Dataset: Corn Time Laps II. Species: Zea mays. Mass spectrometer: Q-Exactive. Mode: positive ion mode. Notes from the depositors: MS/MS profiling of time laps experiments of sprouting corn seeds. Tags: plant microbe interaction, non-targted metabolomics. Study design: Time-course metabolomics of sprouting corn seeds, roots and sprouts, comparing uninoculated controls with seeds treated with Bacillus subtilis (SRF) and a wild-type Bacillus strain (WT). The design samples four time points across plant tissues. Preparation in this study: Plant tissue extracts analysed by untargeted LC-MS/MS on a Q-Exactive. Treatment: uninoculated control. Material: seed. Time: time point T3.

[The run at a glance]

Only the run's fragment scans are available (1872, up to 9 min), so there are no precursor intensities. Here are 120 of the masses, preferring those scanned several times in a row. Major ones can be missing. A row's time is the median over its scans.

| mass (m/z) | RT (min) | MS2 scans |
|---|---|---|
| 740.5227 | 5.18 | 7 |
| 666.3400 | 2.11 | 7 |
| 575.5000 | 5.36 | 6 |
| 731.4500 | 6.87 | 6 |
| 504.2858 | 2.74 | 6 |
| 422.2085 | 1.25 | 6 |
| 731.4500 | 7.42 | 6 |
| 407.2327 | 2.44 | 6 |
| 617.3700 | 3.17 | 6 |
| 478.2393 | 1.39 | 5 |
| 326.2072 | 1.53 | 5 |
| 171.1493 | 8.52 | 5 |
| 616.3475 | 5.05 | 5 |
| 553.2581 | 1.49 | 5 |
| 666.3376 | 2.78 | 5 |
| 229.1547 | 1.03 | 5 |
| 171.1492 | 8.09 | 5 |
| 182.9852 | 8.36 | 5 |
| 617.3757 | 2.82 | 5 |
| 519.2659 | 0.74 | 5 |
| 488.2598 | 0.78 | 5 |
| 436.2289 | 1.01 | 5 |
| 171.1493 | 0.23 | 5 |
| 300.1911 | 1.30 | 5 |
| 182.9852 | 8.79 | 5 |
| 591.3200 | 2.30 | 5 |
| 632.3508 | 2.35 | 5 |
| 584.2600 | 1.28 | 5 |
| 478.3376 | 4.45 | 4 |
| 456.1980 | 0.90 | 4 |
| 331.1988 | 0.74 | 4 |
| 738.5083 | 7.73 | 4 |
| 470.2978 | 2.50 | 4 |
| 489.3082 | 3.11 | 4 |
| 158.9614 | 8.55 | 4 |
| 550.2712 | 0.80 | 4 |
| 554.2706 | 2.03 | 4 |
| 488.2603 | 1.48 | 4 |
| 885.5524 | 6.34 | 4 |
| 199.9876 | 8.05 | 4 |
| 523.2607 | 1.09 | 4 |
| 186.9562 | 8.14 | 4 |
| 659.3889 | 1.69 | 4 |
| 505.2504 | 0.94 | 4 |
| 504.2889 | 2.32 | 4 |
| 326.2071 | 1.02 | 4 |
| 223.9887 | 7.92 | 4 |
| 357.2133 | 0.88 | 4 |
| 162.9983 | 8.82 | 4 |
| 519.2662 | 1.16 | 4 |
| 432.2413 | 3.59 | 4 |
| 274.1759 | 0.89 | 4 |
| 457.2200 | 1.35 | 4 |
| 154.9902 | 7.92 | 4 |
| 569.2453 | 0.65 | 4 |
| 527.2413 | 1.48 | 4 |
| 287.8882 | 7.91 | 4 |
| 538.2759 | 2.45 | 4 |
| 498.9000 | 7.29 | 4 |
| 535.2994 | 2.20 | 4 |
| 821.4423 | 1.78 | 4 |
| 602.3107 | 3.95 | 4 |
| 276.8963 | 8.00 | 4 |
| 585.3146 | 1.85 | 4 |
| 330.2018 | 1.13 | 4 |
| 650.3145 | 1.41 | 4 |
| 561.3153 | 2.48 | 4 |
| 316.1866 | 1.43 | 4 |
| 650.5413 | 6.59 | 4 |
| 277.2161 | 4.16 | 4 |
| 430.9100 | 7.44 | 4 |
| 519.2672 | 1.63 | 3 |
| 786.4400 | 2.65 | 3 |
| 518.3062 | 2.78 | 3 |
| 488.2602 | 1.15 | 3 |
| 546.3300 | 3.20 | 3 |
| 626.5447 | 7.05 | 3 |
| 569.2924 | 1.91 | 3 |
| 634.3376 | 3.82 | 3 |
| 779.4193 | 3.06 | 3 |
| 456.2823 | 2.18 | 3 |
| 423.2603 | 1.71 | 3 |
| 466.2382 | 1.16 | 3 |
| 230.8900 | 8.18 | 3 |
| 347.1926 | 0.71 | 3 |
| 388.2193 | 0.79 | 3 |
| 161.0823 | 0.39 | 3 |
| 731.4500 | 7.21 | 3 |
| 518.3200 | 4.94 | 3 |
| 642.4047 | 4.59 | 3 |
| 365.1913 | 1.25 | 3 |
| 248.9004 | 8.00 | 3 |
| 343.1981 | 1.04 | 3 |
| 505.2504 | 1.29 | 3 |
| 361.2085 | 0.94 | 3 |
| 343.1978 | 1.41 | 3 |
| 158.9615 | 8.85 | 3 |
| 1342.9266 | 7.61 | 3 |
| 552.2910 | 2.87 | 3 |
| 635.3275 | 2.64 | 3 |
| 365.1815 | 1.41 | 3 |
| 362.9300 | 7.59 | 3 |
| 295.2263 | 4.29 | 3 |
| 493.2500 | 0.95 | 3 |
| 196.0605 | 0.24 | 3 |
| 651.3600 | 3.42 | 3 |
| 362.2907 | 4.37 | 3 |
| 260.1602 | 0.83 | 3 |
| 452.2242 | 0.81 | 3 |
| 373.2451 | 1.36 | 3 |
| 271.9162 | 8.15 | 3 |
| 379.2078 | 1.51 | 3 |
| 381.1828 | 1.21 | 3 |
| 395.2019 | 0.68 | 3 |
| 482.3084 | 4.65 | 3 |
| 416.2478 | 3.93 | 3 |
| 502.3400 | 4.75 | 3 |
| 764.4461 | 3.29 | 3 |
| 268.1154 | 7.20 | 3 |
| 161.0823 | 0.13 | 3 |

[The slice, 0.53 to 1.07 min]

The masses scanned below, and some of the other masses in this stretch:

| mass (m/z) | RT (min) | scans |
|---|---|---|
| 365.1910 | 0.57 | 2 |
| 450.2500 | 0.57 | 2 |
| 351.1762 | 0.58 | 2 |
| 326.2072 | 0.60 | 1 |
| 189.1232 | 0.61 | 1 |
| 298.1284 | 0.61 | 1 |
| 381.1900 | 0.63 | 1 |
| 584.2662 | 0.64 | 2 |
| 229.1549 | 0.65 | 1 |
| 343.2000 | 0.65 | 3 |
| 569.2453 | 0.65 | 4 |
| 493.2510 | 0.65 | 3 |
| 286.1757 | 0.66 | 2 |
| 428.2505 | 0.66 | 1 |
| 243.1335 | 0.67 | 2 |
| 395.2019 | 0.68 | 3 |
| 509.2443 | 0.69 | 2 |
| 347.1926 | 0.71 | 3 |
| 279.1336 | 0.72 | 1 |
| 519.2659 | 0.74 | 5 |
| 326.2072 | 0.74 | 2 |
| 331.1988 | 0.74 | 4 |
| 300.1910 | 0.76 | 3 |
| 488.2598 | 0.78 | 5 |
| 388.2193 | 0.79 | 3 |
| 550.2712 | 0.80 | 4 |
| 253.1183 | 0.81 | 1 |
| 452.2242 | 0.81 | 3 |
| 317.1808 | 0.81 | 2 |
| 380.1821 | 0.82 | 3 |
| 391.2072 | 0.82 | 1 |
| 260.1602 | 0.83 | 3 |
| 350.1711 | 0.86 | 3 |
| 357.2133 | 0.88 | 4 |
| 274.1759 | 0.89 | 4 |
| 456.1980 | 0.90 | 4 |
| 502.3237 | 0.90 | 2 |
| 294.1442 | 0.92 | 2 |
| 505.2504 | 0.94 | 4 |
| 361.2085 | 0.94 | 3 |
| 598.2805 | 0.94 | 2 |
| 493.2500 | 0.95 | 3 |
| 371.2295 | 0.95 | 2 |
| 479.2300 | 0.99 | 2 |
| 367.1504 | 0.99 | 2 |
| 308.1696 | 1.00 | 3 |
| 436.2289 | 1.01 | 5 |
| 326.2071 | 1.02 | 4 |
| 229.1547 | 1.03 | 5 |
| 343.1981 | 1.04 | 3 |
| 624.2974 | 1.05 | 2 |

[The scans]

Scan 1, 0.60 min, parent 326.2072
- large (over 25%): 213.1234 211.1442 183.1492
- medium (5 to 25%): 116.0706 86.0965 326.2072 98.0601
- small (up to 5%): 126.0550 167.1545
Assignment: Likely formula C16H27N3O4 ([M+H]+, ion C16H28N3O4+). Likely class: Polypeptides.
Candidates for C16H27N3O4 [M+H]+, with the chance of each:
  Ile-Pro-Pro, CCC(C)C(N)C(=O)N1CCCC1C(=O)N1CCCC1C(=O)O, p=47%
  Leu-Pro-Pro, CC(C)CC(N)C(=O)N1CCCC1C(=O)N1CCCC1C(=O)O, p=32%
  other, p=21%
Assigned peaks:
  326.2072: C16H28N3O4+ (precursor)
  213.1234: C10H17N2O3+ loss of C6H11NO
  211.1442: C11H19N2O2+ loss of C5H9NO2
  183.1492: C10H19N2O+ loss of C6H9NO3
  126.0550: C6H8NO2+
  116.0706: C5H10NO2+
  98.0601: C5H8NO+
  86.0965: C5H12N+

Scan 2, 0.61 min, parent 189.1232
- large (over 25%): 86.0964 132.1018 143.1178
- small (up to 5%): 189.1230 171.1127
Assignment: Likely formula C8H16N2O3 ([M+H]+, ion C8H17N2O3+). Likely class: Carboxylic acids and derivatives.
Candidates for C8H16N2O3 [M+H]+, with the chance of each:
  Gly-Ile, CCC(C)C(NC(=O)CN)C(=O)O, p=16%
  Gly-Leu, CC(C)CC(NC(=O)CN)C(=O)O, p=12%
  other, p=72%
Assigned peaks:
  189.1230: C8H17N2O3+ (precursor)
  143.1178: C7H15N2O+ loss of CH2O2
  132.1018: C6H14NO2+ loss of C2H3NO
  86.0964: C5H12N+ loss of C3H5NO3

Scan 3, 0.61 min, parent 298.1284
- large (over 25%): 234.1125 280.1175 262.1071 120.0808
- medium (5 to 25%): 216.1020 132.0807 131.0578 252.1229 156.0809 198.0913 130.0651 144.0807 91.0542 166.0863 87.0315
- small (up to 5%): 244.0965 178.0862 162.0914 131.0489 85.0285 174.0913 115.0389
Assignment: Level 3: related to the [M+H]+ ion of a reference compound, O=CC(NC(Cc1ccccc1)C(=O)O)C(O)C(O)C(O)CO, with -CH2O (-30.0106 Da). That gives C14H19NO6 ([M+H]+). The scaffold is a hypothesis.
Assigned peaks:
  280.1175: C14H18NO5+ loss of H2O
  262.1071: C14H16NO4+ loss of 2 H2O
  252.1229: C13H18NO4+ loss of CH2O2
  244.0965: C14H14NO3+ loss of 3 H2O
  234.1125: C13H16NO3+ loss of CH2O2 + H2O
  216.1020: C13H14NO2+
  198.0913: C13H12NO+
  178.0862: C10H12NO2+ loss of C4H8O4
  174.0913: C11H12NO+ loss of C3H8O5
  166.0863: C9H12NO2+ loss of C5H8O4
  162.0914: C10H12NO+ loss of C4H8O5
  156.0809: C11H10N+
  144.0807: C10H10N+ loss of C4H10O6
  132.0807: C9H10N+ loss of C5H10O6
  131.0489: C9H7O+ loss of C5H13NO5
  130.0651: C9H8N+ loss of C5H12O6
  120.0808: C8H10N+ loss of C6H10O6
  91.0542: C7H7+
  85.0285: C4H5O2+

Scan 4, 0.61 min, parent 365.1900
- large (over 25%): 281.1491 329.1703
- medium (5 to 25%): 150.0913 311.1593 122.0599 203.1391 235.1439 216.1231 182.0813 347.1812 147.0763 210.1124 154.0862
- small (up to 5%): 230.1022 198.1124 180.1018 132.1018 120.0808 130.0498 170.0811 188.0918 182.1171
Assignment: Likely formula C15H28N2O8 ([M+H]+, ion C15H29N2O8+).
Assigned peaks:
  347.1812: C15H27N2O7+ loss of H2O
  329.1703: C15H25N2O6+ loss of 2 H2O
  311.1593: C15H23N2O5+ loss of 3 H2O
  281.1491: C14H21N2O4+
  235.1439: C13H19N2O2+
  230.1022: C10H16NO5+ loss of C5H13NO3
  216.1231: C10H18NO4+ loss of C5H11NO4
  203.1391: C9H19N2O3+ loss of C6H10O5
  198.1124: C10H16NO3+ loss of C5H13NO5
  182.0813: C9H12NO3+
  154.0862: C8H12NO2+
  150.0913: C9H12NO+
  147.0763: C5H11N2O3+
  122.0599: C7H8NO+

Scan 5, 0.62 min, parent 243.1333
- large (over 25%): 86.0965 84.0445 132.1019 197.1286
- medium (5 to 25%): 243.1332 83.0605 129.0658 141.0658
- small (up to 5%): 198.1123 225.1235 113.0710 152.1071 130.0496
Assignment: The ion is C11H19N2O4+. Likely class: Carboxylic acids and derivatives.
Assigned peaks:
  243.1332: C11H19N2O4+ (precursor)
  197.1286: C10H17N2O2+ loss of CH2O2
  141.0658: C6H9N2O2+ loss of C5H10O2
  132.1019: C6H14NO2+ loss of C5H5NO2
  129.0658: C5H9N2O2+ loss of C6H10O2
  86.0965: C5H12N+ loss of C6H7NO4
  84.0445: C4H6NO+ loss of C7H13NO3
  83.0605: C4H7N2+ loss of C7H12O4

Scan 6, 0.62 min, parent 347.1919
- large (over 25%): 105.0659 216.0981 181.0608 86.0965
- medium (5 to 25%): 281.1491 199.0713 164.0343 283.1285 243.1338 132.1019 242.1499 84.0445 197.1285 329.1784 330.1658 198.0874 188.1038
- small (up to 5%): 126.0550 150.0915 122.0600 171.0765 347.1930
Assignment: Likely formula C14H26N4O6 ([M+H]+, ion C14H27N4O6+). Likely class: Carboxylic acids and derivatives.
Assigned peaks:
  347.1930: C14H27N4O6+ (precursor)
  330.1658: C14H24N3O6+ loss of NH3
  283.1285: C13H19N2O5+
  243.1338: C11H19N2O4+ loss of C3H8N2O2
  242.1499: C11H20N3O3+ loss of C3H7NO3
  216.0981: C8H14N3O4+ loss of C6H13NO2
  199.0713: C8H11N2O4+ loss of C6H16N2O2
  198.0874: C8H12N3O3+ loss of C6H15NO3
  197.1285: C10H17N2O2+ loss of C4H10N2O4
  188.1038: C7H14N3O3+ loss of C7H13NO3
  181.0608: C8H9N2O3+
  164.0343: C8H6NO3+
  150.0915: C9H12NO+ loss of C5H15N3O5
  132.1019: C6H14NO2+
  126.0550: C6H8NO2+
  122.0600: C7H8NO+
  105.0659: C3H9N2O2+
  86.0965: C5H12N+
  84.0445: C4H6NO+

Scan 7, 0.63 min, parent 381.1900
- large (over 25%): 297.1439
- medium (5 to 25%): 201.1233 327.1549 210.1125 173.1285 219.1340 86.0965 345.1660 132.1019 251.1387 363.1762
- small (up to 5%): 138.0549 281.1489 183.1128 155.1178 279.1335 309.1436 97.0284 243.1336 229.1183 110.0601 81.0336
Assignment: Likely formula C15H28N2O9 ([M+H]+, ion C15H29N2O9+). Likely class: Carboxylic acids and derivatives.
Assigned peaks:
  363.1762: C15H27N2O8+ loss of H2O
  345.1660: C15H25N2O7+ loss of 2 H2O
  327.1549: C15H23N2O6+ loss of 3 H2O
  297.1439: C14H21N2O5+
  251.1387: C13H19N2O3+
  219.1340: C9H19N2O4+ loss of C6H10O5
  201.1233: C9H17N2O3+ loss of C6H12O6
  173.1285: C8H17N2O2+
  138.0549: C7H8NO2+
  132.1019: C6H14NO2+
  86.0965: C5H12N+

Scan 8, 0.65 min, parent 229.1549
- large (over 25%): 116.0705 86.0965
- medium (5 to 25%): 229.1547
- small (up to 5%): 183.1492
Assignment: The ion is C11H21N2O3+. Likely class: Carboxylic acids and derivatives. Possibly formed in the source.
Assigned peaks:
  229.1547: C11H21N2O3+ (precursor)
  116.0705: C5H10NO2+ loss of C6H11NO
  86.0965: C5H12N+ loss of C6H9NO3

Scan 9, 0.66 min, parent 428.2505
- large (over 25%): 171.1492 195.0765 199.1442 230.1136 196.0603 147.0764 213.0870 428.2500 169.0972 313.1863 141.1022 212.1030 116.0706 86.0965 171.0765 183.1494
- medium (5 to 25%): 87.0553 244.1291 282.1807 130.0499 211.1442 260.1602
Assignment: Likely formula C19H33N5O6 ([M+H]+, ion C19H34N5O6+).
Assigned peaks:
  428.2500: C19H34N5O6+ (precursor)
  313.1863: C14H25N4O4+ loss of C5H9NO2
  282.1807: C14H24N3O3+ loss of C5H10N2O3
  260.1602: C11H22N3O4+ loss of C8H12N2O2
  244.1291: C10H18N3O4+ loss of C9H16N2O2
  230.1136: C9H16N3O4+ loss of C10H18N2O2
  213.0870: C9H13N2O4+
  212.1030: C9H14N3O3+
  211.1442: C11H19N2O2+
  199.1442: C10H19N2O2+
  195.0765: C9H11N2O3+
  183.1494: C10H19N2O+
  171.1492: C9H19N2O+
  171.0765: C7H11N2O3+
  169.0972: C8H13N2O2+
  147.0764: C5H11N2O3+
  141.1022: C7H13N2O+
  130.0499: C5H8NO3+
  116.0706: C5H10NO2+
  87.0553: C3H7N2O+
  86.0965: C5H12N+

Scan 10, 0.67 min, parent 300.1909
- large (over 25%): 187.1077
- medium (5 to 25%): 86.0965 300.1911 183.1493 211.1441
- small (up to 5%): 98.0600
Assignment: Likely formula C14H25N3O4 ([M+H]+, ion C14H26N3O4+).
Assigned peaks:
  300.1911: C14H26N3O4+ (precursor)
  211.1441: C11H19N2O2+ loss of C3H7NO2
  187.1077: C8H15N2O3+ loss of C6H11NO
  183.1493: C10H19N2O+ loss of C4H7NO3
  86.0965: C5H12N+

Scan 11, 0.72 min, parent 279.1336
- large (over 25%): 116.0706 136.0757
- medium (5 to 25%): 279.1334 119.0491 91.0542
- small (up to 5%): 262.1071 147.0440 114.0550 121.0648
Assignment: The ion is C14H19N2O4+. Likely class: Carboxylic acids and derivatives. Possibly formed in the source.
Assigned peaks:
  279.1334: C14H19N2O4+ (precursor)
  262.1071: C14H16NO4+ loss of NH3
  147.0440: C9H7O2+ loss of C5H12N2O2
  136.0757: C8H10NO+ loss of C6H9NO3
  119.0491: C8H7O+ loss of C6H12N2O3
  116.0706: C5H10NO2+ loss of C9H9NO2
  91.0542: C7H7+ loss of C7H12N2O4

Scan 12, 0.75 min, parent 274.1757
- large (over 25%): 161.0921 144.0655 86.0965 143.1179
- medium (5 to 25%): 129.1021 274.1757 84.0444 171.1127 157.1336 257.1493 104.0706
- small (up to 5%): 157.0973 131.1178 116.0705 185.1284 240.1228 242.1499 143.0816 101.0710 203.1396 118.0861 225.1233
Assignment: Likely formula C12H23N3O4 ([M+H]+, ion C12H24N3O4+). Likely class: Carboxylic acids and derivatives.
Candidates for C12H23N3O4 [M+H]+, with the chance of each:
  COC(=O)C(CCC(N)=O)NC(=O)C(N)CC(C)C (in silico), p=13%
  CCC(C)C(N)C(=O)NC(CCC(N)=O)C(=O)OC (in silico), p=5%
  other, p=82%
Assigned peaks:
  274.1757: C12H24N3O4+ (precursor)
  257.1493: C12H21N2O4+ loss of NH3
  171.1127: C8H15N2O2+ loss of C4H9NO2
  161.0921: C6H13N2O3+ loss of C6H11NO
  157.1336: C8H17N2O+ loss of C4H7NO3
  157.0973: C7H13N2O2+ loss of C5H11NO2
  144.0655: C6H10NO3+ loss of C6H14N2O
  143.1179: C7H15N2O+ loss of C5H9NO3
  131.1178: C6H15N2O+ loss of C6H9NO3
  129.1021: C6H13N2O+ loss of C6H11NO3
  104.0706: C4H10NO2+ loss of C8H14N2O2
  86.0965: C5H12N+ loss of C7H12N2O4
  84.0444: C4H6NO+ loss of C8H18N2O3

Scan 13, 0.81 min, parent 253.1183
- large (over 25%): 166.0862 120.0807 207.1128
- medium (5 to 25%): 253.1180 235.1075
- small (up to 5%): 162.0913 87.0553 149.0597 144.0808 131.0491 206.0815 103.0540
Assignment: Level 3: C12H16N2O4 | [M+H]+ | Ser-phe or isomer | NC(CO)C(=O)NC(Cc1ccccc1)C(=O)O. (Carboxylic acids and derivatives).
Assigned peaks:
  253.1180: C12H17N2O4+ (precursor)
  235.1075: C12H15N2O3+ loss of H2O
  207.1128: C11H15N2O2+ loss of CH2O2
  166.0862: C9H12NO2+ loss of C3H5NO2
  162.0913: C10H12NO+ loss of C2H5NO3
  149.0597: C9H9O2+ loss of C3H8N2O2
  144.0808: C10H10N+ loss of C2H7NO4
  131.0491: C9H7O+ loss of C3H10N2O3
  120.0807: C8H10N+ loss of C4H7NO4
  87.0553: C3H7N2O+ loss of C9H10O3

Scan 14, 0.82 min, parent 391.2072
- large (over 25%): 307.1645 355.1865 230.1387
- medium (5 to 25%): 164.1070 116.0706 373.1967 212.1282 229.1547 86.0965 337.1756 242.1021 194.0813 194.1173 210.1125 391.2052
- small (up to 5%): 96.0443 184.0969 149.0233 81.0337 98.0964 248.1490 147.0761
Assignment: Likely formula C17H30N2O8 ([M+H]+, ion C17H31N2O8+). Likely class: Carboxylic acids and derivatives.
Candidates for C17H30N2O8 [M+H]+, with the chance of each:
  CC(C)CC(NCC(=O)C(O)C(O)C(O)CO)C(=O)N1CCCC1C(=O)O (in silico), p=15%
  other, p=85%
Assigned peaks:
  391.2052: C17H31N2O8+ (precursor)
  373.1967: C17H29N2O7+ loss of H2O
  355.1865: C17H27N2O6+ loss of 2 H2O
  337.1756: C17H25N2O5+ loss of 3 H2O
  307.1645: C16H23N2O4+
  242.1021: C11H16NO5+ loss of C6H15NO3
  230.1387: C11H20NO4+ loss of C6H11NO4
  229.1547: C11H21N2O3+ loss of C6H10O5
  212.1282: C11H18NO3+ loss of C6H13NO5
  210.1125: C11H16NO3+ loss of C6H15NO5
  194.1173: C11H16NO2+ loss of C6H15NO6
  194.0813: C10H12NO3+
  164.1070: C10H14NO+
  116.0706: C5H10NO2+
  96.0443: C5H6NO+
  86.0965: C5H12N+

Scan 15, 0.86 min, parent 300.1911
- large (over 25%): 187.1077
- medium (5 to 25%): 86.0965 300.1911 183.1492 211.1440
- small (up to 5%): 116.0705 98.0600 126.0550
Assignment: Likely formula C14H25N3O4 ([M+H]+, ion C14H26N3O4+).
Assigned peaks:
  300.1911: C14H26N3O4+ (precursor)
  211.1440: C11H19N2O2+ loss of C3H7NO2
  187.1077: C8H15N2O3+ loss of C6H11NO
  183.1492: C10H19N2O+ loss of C4H7NO3
  86.0965: C5H12N+

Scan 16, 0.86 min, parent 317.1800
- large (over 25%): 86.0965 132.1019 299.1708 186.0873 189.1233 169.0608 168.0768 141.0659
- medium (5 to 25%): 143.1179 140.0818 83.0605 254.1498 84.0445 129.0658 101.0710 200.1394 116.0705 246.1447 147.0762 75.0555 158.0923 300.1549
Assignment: Likely formula C13H24N4O5 ([M+H]+, ion C13H25N4O5+).
Assigned peaks:
  300.1549: C13H22N3O5+ loss of NH3
  299.1708: C13H23N4O4+ loss of H2O
  254.1498: C12H20N3O3+ loss of CH5NO2
  246.1447: C10H20N3O4+ loss of C3H5NO
  200.1394: C9H18N3O2+ loss of C4H7NO3
  189.1233: C8H17N2O3+ loss of C5H8N2O2
  186.0873: C7H12N3O3+ loss of C6H13NO2
  169.0608: C7H9N2O3+ loss of C6H16N2O2
  168.0768: C7H10N3O2+ loss of C6H15NO3
  158.0923: C6H12N3O2+ loss of C7H13NO3
  147.0762: C5H11N2O3+ loss of C8H14N2O2
  143.1179: C7H15N2O+ loss of C6H10N2O4
  141.0659: C6H9N2O2+ loss of C7H16N2O3
  140.0818: C6H10N3O+ loss of C7H15NO4
  132.1019: C6H14NO2+ loss of C7H11N3O3
  129.0658: C5H9N2O2+ loss of C8H16N2O3
  116.0705: C5H10NO2+
  101.0710: C4H9N2O+
  86.0965: C5H12N+
  84.0445: C4H6NO+
  83.0605: C4H7N2+
  75.0555: C2H7N2O+

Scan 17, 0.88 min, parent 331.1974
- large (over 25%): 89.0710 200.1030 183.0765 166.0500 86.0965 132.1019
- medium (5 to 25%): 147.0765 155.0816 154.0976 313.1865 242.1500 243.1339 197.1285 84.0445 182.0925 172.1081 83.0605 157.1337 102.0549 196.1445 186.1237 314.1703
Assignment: Level 4: C14H26N4O5 | [M+H]+.
Assigned peaks:
  314.1703: C14H24N3O5+ loss of NH3
  313.1865: C14H25N4O4+ loss of H2O
  243.1339: C11H19N2O4+ loss of C3H8N2O
  242.1500: C11H20N3O3+ loss of C3H7NO2
  200.1030: C8H14N3O3+ loss of C6H13NO2
  197.1285: C10H17N2O2+ loss of C4H10N2O3
  196.1445: C10H18N3O+ loss of C4H9NO4
  186.1237: C8H16N3O2+ loss of C6H11NO3
  183.0765: C8H11N2O3+ loss of C6H16N2O2
  182.0925: C8H12N3O2+ loss of C6H15NO3
  172.1081: C7H14N3O2+ loss of C7H13NO3
  166.0500: C8H8NO3+
  157.1337: C8H17N2O+ loss of C6H10N2O4
  155.0816: C7H11N2O2+ loss of C7H16N2O3
  154.0976: C7H12N3O+ loss of C7H15NO4
  147.0765: C5H11N2O3+ loss of C9H16N2O2
  132.1019: C6H14NO2+ loss of C8H13N3O3
  102.0549: C4H8NO2+
  89.0710: C3H9N2O+
  86.0965: C5H12N+
  84.0445: C4H6NO+
  83.0605: C4H7N2+

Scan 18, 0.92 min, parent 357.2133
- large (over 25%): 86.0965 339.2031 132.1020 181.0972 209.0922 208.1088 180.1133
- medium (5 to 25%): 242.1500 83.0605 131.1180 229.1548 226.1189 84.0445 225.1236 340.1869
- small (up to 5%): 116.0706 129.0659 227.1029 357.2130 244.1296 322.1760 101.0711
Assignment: Likely formula C16H28N4O5 ([M+H]+, ion C16H29N4O5+).
Candidates for C16H28N4O5 [M+H]+, with the chance of each:
  Gln-Pro-Leu, CC(C)CC(NC(=O)C1CCCN1C(=O)C(N)CCC(N)=O)C(=O)O, p=27%
  Gln-Pro-Ile, CCC(C)C(NC(=O)C1CCCN1C(=O)C(N)CCC(N)=O)C(=O)O, p=15%
  other, p=58%
Assigned peaks:
  357.2130: C16H29N4O5+ (precursor)
  340.1869: C16H26N3O5+ loss of NH3
  339.2031: C16H27N4O4+ loss of H2O
  242.1500: C11H20N3O3+ loss of C5H9NO2
  229.1548: C11H21N2O3+ loss of C5H8N2O2
  226.1189: C10H16N3O3+ loss of C6H13NO2
  225.1236: C11H17N2O3+ loss of C5H12N2O2
  209.0922: C10H13N2O3+ loss of C6H16N2O2
  208.1088: C10H14N3O2+ loss of C6H15NO3
  181.0972: C9H13N2O2+ loss of C7H16N2O3
  180.1133: C9H14N3O+ loss of C7H15NO4
  132.1020: C6H14NO2+
  131.1180: C6H15N2O+
  116.0706: C5H10NO2+
  86.0965: C5H12N+
  84.0445: C4H6NO+
  83.0605: C4H7N2+

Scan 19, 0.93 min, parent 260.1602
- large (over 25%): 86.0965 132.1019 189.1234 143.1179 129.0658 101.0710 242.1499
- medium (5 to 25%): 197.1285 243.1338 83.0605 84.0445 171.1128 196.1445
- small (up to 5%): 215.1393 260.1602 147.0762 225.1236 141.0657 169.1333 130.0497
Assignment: The ion is C11H22N3O4+. Likely class: Polypeptides.
Assigned peaks:
  260.1602: C11H22N3O4+ (precursor)
  243.1338: C11H19N2O4+ loss of NH3
  242.1499: C11H20N3O3+ loss of H2O
  215.1393: C10H19N2O3+ loss of CH3NO
  197.1285: C10H17N2O2+ loss of CH5NO2
  196.1445: C10H18N3O+ loss of CH2O2 + H2O
  189.1234: C8H17N2O3+ loss of C3H5NO
  171.1128: C8H15N2O2+ loss of C3H7NO2
  143.1179: C7H15N2O+ loss of C4H7NO3
  132.1019: C6H14NO2+ loss of C5H8N2O2
  129.0658: C5H9N2O2+ loss of C6H13NO2
  101.0710: C4H9N2O+ loss of C7H13NO3
  86.0965: C5H12N+ loss of C6H10N2O4
  84.0445: C4H6NO+ loss of C7H16N2O3
  83.0605: C4H7N2+ loss of C7H15NO4

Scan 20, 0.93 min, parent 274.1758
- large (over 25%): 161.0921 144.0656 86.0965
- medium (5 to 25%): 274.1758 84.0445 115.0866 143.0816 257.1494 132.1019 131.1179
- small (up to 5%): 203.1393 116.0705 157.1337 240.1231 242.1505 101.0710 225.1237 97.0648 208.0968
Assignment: The ion is C12H24N3O4+. Likely class: Carboxylic acids and derivatives.
Assigned peaks:
  274.1758: C12H24N3O4+ (precursor)
  257.1494: C12H21N2O4+ loss of NH3
  161.0921: C6H13N2O3+ loss of C6H11NO
  144.0656: C6H10NO3+ loss of C6H14N2O
  143.0816: C6H11N2O2+ loss of C6H13NO2
  132.1019: C6H14NO2+ loss of C6H10N2O2
  131.1179: C6H15N2O+ loss of C6H9NO3
  115.0866: C5H11N2O+ loss of C7H13NO3
  86.0965: C5H12N+ loss of C7H12N2O4
  84.0445: C4H6NO+ loss of C8H18N2O3

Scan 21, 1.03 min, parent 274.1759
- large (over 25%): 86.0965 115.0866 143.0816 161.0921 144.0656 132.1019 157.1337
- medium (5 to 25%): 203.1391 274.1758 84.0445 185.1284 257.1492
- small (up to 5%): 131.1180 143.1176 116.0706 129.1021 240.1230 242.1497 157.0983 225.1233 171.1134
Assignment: The ion is C12H24N3O4+.
Assigned peaks:
  274.1758: C12H24N3O4+ (precursor)
  257.1492: C12H21N2O4+ loss of NH3
  203.1391: C9H19N2O3+ loss of C3H5NO
  185.1284: C9H17N2O2+ loss of C3H7NO2
  161.0921: C6H13N2O3+ loss of C6H11NO
  157.1337: C8H17N2O+ loss of C4H7NO3
  144.0656: C6H10NO3+ loss of C6H14N2O
  143.0816: C6H11N2O2+ loss of C6H13NO2
  132.1019: C6H14NO2+ loss of C6H10N2O2
  115.0866: C5H11N2O+ loss of C7H13NO3
  86.0965: C5H12N+ loss of C7H12N2O4
  84.0445: C4H6NO+ loss of C8H18N2O3

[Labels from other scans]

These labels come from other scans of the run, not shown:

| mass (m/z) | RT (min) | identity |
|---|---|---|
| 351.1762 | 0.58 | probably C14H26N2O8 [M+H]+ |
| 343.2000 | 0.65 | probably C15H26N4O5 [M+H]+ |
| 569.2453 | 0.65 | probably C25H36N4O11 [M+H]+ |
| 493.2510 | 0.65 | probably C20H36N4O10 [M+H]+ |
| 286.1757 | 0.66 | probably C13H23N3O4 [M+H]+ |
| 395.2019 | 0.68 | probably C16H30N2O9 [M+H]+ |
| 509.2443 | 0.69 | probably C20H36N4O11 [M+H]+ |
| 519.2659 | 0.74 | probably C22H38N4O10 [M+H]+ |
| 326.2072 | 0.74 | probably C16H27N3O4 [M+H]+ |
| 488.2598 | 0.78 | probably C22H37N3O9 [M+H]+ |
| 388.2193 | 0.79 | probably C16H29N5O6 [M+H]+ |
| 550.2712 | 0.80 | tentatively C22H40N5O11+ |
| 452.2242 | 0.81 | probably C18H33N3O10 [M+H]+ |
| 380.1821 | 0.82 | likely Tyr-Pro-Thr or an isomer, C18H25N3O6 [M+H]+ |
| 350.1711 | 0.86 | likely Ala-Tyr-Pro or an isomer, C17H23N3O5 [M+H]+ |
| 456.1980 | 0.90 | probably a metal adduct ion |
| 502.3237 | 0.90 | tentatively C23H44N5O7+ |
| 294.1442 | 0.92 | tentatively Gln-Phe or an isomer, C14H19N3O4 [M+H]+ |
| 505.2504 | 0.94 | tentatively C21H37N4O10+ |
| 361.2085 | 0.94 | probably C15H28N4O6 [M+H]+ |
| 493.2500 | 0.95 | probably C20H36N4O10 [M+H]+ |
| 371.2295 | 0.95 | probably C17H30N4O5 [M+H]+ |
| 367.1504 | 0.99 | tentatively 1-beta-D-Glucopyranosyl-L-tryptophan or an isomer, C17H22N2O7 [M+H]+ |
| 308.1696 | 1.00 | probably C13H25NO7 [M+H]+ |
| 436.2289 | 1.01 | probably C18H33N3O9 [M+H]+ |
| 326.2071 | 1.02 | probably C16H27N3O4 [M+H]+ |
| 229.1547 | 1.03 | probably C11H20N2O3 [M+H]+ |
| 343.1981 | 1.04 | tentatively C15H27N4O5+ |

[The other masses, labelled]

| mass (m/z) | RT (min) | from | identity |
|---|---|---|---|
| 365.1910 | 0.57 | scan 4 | probably C15H28N2O8 [M+H]+ |
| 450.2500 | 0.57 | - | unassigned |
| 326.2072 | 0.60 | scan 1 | probably C16H27N3O4 [M+H]+ |
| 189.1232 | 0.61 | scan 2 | probably C8H16N2O3 [M+H]+ |
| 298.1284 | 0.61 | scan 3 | probably C14H19NO6 [M+H]+ |
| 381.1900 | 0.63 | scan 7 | probably C15H28N2O9 [M+H]+ |
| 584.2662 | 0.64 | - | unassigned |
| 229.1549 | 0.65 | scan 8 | C11H21N2O3+ |
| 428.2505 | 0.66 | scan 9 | probably C19H33N5O6 [M+H]+ |
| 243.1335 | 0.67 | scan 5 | C11H19N2O4+ |
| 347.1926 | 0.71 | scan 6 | probably C14H26N4O6 [M+H]+ |
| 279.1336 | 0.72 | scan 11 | C14H19N2O4+ |
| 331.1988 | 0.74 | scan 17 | probably C14H26N4O5 [M+H]+ |
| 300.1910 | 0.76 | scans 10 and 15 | probably C14H25N3O4 [M+H]+ |
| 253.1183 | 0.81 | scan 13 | tentatively Ser-phe or an isomer, C12H16N2O4 [M+H]+ |
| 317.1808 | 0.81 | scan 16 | probably C13H24N4O5 [M+H]+ |
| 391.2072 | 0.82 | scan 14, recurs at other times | probably C17H30N2O8 [M+H]+ (perhaps background, or a peak's tail) |
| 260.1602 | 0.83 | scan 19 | C11H22N3O4+ |
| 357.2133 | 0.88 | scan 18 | probably C16H28N4O5 [M+H]+ |
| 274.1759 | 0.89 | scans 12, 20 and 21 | probably C12H23N3O4 [M+H]+ |
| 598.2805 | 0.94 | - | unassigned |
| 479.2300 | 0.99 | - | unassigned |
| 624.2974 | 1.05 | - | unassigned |